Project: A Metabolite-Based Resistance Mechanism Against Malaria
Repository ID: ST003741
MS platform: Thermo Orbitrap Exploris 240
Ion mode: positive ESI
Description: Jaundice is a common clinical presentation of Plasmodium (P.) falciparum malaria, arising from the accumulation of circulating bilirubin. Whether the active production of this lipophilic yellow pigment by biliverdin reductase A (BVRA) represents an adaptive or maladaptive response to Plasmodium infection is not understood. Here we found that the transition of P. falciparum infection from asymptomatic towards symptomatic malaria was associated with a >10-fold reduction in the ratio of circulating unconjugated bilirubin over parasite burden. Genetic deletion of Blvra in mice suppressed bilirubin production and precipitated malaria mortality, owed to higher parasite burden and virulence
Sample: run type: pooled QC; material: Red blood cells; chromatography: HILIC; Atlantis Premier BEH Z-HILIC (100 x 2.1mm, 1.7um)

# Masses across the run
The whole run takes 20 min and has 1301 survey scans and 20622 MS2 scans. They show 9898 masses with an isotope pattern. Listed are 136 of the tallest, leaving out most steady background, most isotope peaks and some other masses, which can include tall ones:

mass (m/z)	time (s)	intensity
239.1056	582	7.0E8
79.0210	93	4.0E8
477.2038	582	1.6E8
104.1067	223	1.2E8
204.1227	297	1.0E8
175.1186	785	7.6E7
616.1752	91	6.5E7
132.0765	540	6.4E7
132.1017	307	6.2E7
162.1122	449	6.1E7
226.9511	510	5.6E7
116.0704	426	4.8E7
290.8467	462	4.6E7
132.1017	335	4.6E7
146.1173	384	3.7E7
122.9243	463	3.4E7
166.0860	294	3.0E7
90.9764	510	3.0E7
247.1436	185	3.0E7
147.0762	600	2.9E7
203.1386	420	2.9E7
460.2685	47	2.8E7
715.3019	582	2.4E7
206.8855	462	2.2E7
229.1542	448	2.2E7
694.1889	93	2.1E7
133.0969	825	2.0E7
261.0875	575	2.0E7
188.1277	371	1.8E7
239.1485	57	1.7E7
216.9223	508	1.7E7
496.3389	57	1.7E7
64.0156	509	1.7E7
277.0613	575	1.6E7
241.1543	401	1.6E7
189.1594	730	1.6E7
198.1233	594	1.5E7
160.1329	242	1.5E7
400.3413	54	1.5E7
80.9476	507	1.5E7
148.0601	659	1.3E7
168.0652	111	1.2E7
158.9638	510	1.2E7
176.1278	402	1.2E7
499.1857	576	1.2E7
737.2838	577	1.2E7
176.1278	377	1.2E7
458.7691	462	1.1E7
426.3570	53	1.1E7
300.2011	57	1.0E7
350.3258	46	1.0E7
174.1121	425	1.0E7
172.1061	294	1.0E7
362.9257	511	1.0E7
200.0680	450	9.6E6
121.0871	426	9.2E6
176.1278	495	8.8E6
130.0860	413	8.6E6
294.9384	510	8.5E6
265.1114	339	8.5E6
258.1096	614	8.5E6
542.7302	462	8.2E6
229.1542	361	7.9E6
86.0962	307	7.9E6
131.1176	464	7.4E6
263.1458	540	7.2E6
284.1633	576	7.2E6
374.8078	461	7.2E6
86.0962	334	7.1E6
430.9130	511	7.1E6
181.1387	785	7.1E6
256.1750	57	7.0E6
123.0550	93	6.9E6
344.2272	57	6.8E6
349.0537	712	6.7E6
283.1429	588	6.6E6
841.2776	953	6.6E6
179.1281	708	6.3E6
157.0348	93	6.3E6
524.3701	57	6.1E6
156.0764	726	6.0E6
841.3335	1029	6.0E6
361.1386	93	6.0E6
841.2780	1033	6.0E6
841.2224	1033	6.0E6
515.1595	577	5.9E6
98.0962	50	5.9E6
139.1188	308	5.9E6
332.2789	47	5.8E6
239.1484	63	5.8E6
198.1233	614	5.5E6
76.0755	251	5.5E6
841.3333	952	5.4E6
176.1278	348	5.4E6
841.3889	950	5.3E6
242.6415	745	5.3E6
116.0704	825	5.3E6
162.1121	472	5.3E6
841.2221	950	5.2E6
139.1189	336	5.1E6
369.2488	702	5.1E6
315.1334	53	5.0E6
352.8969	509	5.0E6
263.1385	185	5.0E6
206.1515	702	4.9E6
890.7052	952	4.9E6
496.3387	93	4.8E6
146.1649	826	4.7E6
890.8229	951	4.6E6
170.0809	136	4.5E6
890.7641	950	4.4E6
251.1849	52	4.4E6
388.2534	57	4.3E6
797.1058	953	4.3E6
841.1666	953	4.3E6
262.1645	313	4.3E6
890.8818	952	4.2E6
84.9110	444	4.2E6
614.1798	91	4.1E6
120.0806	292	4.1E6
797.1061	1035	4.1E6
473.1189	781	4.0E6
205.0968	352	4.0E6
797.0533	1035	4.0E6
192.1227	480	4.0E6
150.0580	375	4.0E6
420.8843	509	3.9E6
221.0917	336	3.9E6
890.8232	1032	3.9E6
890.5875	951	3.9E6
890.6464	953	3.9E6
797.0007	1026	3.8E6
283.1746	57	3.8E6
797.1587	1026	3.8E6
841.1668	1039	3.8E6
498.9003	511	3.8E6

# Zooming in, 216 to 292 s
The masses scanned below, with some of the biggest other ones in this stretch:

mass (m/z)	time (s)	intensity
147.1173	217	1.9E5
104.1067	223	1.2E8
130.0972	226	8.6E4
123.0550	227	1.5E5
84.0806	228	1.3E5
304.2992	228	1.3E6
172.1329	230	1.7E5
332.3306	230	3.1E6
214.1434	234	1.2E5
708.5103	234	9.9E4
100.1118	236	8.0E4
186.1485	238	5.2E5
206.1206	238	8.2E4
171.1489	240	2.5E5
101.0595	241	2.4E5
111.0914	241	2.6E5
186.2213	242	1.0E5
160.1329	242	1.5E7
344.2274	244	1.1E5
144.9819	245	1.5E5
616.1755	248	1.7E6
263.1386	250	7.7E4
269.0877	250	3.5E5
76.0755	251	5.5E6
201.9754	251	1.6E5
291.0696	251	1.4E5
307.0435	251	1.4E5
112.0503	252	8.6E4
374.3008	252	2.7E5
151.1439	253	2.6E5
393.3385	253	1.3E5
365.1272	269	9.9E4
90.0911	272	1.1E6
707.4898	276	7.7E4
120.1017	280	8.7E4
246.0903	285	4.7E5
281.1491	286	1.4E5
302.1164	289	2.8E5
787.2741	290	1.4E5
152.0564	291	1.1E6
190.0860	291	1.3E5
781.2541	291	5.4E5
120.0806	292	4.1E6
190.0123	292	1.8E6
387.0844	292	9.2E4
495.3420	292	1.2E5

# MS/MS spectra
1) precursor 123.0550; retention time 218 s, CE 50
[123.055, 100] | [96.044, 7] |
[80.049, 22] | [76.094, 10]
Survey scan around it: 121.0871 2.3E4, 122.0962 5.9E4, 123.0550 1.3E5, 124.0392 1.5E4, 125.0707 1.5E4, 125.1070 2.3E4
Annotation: Tentatively Nicotinamide, NC(=O)c1cccnc1 (C6H6N2O, [M+H]+). (p = 0.51).
Assigned peaks: m/z 80.049 C5H6N+ (HNCO lost); m/z 96.044 C5H6NO+ (HCN lost); m/z 123.055 precursor
Chance of each structure for C6H6N2O [M+H]+: Nicotinamide, NC(=O)c1cccnc1 0.51; Isonicotinamide, NC(=O)c1ccncc1 0.17; not listed 0.32

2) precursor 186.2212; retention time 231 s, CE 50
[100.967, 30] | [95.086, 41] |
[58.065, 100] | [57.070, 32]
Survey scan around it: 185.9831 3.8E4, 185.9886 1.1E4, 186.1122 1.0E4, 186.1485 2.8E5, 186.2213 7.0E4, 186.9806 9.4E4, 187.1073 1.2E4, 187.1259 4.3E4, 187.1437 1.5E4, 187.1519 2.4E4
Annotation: Composition C12H28N+; not identified further. (p = 0.99).
Assigned peaks: m/z 57.070 C4H9+; m/z 58.065 C3H8N+

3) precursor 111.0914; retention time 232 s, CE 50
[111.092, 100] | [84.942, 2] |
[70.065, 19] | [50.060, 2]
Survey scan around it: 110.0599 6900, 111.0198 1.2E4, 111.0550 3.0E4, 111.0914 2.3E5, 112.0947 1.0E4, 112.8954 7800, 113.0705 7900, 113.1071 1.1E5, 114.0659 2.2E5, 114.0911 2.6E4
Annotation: Composition C6H11N2+; not identified further. (p = 0.99).
Assigned peaks: m/z 70.065 C4H8N+ (C2H3N lost); m/z 111.092 precursor

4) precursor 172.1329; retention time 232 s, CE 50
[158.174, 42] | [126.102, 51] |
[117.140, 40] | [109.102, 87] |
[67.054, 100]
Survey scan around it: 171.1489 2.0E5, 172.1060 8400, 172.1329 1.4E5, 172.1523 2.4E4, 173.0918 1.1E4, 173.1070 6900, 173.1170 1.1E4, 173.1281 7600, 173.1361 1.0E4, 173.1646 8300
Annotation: Composition C9H18NO2+; not identified further. (p = 0.99).
Assigned peaks: m/z 67.054 C5H7+; m/z 109.102 C8H13+ (CH5NO2 lost)

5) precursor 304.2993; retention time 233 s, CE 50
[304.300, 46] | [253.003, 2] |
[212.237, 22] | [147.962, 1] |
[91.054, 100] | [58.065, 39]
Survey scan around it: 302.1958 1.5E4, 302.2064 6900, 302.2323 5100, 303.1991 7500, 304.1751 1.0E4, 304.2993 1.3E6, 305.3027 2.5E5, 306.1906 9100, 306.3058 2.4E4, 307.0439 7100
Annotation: Composition C21H38N+; not identified further. (p = 1.00).
Assigned peaks: m/z 58.065 C3H8N+; m/z 91.054 C7H7+; m/z 212.237 C14H30N+ (C7H8 lost); m/z 304.300 precursor

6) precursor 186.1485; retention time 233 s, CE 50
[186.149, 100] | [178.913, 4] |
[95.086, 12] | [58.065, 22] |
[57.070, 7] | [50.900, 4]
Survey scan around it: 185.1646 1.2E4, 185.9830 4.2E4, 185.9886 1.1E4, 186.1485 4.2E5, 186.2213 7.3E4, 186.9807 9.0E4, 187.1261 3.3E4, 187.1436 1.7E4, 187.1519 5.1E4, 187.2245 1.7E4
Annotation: Composition C10H20NO2+; not identified further. (p = 1.00).
Assigned peaks: m/z 57.070 C4H9+; m/z 58.065 C3H8N+; m/z 95.086 C7H11+ (C3H9NO2 lost); m/z 186.149 precursor

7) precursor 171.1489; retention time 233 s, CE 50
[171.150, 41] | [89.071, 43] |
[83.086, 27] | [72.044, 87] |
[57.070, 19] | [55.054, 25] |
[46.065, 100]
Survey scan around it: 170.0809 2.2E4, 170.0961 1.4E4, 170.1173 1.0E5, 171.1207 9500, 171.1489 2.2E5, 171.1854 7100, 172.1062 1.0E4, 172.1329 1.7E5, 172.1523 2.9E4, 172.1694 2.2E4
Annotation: C9H18N2O, seen as [M+H]+; assigned to 3-Cyclohexyl-1,1-dimethylurea, CN(C)C(=O)NC1CCCCC1. (p = 0.92).
Assigned peaks: m/z 46.065 C2H8N+; m/z 55.054 C4H7+; m/z 57.070 C4H9+; m/z 72.044 C3H6NO+ (C6H13N lost); m/z 83.086 C6H11+ from *C1CCCCC1; m/z 89.071 C3H9N2O+ (C6H10 lost); m/z 171.150 precursor
Chance of each structure for C9H18N2O [M+H]+: 3-Cyclohexyl-1,1-dimethylurea, CN(C)C(=O)NC1CCCCC1 0.92; not listed 0.08

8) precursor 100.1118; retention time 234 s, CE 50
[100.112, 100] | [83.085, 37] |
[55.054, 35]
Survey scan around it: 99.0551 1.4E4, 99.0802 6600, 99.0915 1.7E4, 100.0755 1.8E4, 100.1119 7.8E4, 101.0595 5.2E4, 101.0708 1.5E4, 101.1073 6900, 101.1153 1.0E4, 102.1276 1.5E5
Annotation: Composition C6H14N+; not identified further. (p = 1.00).
Assigned peaks: m/z 55.054 C4H7+ (C2H7N lost); m/z 83.085 C6H11+ (NH3 lost); m/z 100.112 precursor

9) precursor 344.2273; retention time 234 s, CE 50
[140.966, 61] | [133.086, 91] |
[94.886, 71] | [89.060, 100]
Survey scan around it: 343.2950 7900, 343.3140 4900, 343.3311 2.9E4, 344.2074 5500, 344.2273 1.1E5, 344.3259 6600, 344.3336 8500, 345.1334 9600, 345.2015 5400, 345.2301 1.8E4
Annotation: C14H30O8, seen as [M+NH4]+; assigned to heptaethylene glycol, OCCOCCOCCOCCOCCOCCOCCO. (p = 0.96).
Assigned peaks: m/z 89.060 C4H9O2+ from *CCOCCO; m/z 133.086 C6H13O3+ from *CCOCCOCCO
Chance of each structure for C14H30O8 [M+NH4]+: heptaethylene glycol, OCCOCCOCCOCCOCCOCCOCCO 0.96; not listed 0.04

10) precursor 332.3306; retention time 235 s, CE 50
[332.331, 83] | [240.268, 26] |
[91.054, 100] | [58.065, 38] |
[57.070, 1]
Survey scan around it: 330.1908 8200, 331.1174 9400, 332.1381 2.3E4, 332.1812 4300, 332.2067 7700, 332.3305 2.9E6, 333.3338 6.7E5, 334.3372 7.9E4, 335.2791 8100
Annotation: Benzyl-dimethyl-tetradecylammonium, CCCCCCCCCCCCCC[N+](C)(C)Cc1ccccc1 or a close isomer (C23H42N, [M]+). (p = 0.97). Class: Benzene and substituted derivatives.
Assigned peaks: m/z 58.065 C3H8N+; m/z 91.054 C7H7+; m/z 240.268 C16H34N+ (C7H8 lost); m/z 332.331 precursor

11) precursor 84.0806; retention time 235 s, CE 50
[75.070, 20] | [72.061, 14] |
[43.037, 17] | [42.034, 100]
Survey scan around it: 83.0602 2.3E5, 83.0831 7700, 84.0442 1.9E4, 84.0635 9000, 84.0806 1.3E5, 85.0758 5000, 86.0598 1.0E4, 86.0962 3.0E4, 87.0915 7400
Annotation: Composition C5H10N+; not identified further. May be an in-source fragment. (p = 1.00).
Assigned peaks: m/z 42.034 C2H4N+ (C3H6 lost)

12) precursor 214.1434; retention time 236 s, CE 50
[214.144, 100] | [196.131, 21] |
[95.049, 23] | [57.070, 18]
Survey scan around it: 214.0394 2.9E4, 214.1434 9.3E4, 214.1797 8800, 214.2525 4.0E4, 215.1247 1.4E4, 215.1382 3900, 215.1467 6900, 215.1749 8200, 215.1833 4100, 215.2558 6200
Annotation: Composition C11H20NO3+; not identified further. (p = 0.97).
Assigned peaks: m/z 57.070 C4H9+; m/z 95.049 C6H7O+; m/z 214.144 precursor

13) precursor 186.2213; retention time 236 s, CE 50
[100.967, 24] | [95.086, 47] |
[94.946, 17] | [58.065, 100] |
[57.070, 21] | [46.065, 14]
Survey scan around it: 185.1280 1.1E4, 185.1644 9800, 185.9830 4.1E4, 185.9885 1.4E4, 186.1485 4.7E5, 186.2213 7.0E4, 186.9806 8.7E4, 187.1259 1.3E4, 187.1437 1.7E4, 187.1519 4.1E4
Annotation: Composition C12H28N+; not identified further. (p = 0.99).
Assigned peaks: m/z 46.065 C2H8N+; m/z 57.070 C4H9+; m/z 58.065 C3H8N+

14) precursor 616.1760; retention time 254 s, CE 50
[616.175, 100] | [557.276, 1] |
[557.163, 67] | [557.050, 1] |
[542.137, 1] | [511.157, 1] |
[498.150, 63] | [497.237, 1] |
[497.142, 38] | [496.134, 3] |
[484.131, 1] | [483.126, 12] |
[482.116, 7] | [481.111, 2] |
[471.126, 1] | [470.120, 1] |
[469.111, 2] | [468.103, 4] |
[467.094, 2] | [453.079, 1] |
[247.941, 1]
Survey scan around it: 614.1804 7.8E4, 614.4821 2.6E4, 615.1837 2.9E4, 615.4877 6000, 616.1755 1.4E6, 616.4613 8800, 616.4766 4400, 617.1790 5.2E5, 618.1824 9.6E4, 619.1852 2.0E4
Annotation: Formula candidates: C28H30N3O13+ 0.35.

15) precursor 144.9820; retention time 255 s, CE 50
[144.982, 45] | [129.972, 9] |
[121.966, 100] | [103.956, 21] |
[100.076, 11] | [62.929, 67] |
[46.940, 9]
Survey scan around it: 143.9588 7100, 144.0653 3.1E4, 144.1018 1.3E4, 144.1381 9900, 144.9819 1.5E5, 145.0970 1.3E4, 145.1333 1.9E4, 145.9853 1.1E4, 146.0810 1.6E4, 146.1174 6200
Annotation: Likely inorganic or metal-containing ion. A better scan would help confirm this. (p = 0.78)

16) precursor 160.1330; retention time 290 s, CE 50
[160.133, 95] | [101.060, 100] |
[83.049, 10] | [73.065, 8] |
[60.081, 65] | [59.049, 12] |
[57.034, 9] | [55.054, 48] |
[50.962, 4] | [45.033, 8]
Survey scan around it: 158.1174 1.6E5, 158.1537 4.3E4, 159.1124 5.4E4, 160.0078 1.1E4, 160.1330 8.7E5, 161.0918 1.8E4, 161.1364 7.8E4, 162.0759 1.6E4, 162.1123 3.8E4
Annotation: Composition C8H18NO2+; not identified further. (p = 1.00).
Assigned peaks: m/z 45.033 C2H5O+; m/z 55.054 C4H7+; m/z 57.034 C3H5O+; m/z 59.049 C3H7O+; m/z 60.081 C3H10N+; m/z 73.065 C4H9O+ (C4H9NO lost); m/z 83.049 C5H7O+; m/z 101.060 C5H9O2+ (C3H9N lost); m/z 160.133 precursor

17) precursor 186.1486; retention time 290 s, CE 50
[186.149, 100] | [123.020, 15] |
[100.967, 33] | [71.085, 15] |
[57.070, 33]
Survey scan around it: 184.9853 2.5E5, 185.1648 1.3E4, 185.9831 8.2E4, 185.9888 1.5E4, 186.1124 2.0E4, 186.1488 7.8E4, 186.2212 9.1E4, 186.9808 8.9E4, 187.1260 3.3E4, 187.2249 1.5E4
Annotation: Composition C10H20NO2+; not identified further. (p = 0.98).
Assigned peaks: m/z 57.070 C4H9+; m/z 71.085 C5H11+; m/z 186.149 precursor

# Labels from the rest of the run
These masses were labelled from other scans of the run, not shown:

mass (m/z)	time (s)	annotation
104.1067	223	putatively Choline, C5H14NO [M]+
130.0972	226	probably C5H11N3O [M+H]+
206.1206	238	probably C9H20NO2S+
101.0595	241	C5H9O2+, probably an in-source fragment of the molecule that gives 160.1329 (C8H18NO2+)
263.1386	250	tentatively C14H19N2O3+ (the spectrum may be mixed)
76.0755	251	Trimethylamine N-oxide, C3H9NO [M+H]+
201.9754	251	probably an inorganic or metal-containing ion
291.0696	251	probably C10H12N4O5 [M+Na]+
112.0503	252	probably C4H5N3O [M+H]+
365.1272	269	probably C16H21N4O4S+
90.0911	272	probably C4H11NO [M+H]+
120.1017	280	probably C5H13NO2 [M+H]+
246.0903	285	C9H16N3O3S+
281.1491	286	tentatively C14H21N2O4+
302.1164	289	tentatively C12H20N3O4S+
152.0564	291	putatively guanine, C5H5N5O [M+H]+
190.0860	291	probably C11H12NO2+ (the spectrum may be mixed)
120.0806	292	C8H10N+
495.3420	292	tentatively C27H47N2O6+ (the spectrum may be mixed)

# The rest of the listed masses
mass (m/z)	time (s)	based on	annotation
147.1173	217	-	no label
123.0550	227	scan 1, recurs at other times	tentatively Nicotinamide, C6H6N2O [M+H]+ (perhaps background, or a peak's tail)
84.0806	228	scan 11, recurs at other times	C5H10N+ (perhaps background, or a peak's tail)
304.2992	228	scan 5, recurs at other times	C21H38N+ (perhaps background, or a peak's tail)
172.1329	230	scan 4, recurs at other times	C9H18NO2+ (perhaps background, or a peak's tail)
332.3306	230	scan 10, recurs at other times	Benzyl-dimethyl-tetradecylammonium or an isomer, C23H42N [M]+, usually a lab contaminant (perhaps background, or a peak's tail)
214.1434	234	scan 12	C11H20NO3+
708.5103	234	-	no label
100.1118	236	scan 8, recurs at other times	C6H14N+ (perhaps background, or a peak's tail)
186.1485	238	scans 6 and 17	C10H20NO2+
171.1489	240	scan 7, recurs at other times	3-Cyclohexyl-1,1-dimethylurea, C9H18N2O [M+H]+ (perhaps background, or a peak's tail)
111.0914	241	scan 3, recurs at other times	C6H11N2+ (perhaps background, or a peak's tail)
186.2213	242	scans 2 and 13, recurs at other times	C12H28N+ (perhaps background, or a peak's tail)
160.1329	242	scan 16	C8H18NO2+
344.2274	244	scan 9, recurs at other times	heptaethylene glycol, C14H30O8 [M+NH4]+, usually a lab contaminant (perhaps background, or a peak's tail)
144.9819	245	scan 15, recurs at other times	probably an inorganic or metal-containing ion (perhaps background, or a peak's tail)
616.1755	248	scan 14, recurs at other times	no label (perhaps background, or a peak's tail)
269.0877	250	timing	probably [M+H]+ of the molecule that gives 291.0696 (C10H12N4O5)
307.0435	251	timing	probably [M+K]+ of the molecule that gives 291.0696 (C10H12N4O5)
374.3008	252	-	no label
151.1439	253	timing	probably [2M+H]+ of the molecule that gives 76.0755 (Trimethylamine N-oxide)
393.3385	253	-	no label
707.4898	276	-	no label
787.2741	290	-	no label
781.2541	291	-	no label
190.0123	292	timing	probably [M+K]+ of the molecule that gives 152.0564 (putatively guanine)
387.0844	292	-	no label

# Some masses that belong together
- At 251 s, 2 masses probably come from one molecule, Trimethylamine N-oxide (C3H9NO): 76.0755 [M+H]+ and 151.1439 [2M+H]+.
- At 251 s, 3 masses probably come from one molecule, C10H12N4O5: 291.0696 [M+Na]+, 269.0877 [M+H]+ and 307.0435 [M+K]+.
- At 291 s, 2 masses probably come from one molecule, putatively guanine (C5H5N5O): 152.0564 [M+H]+ and 190.0123 [M+K]+.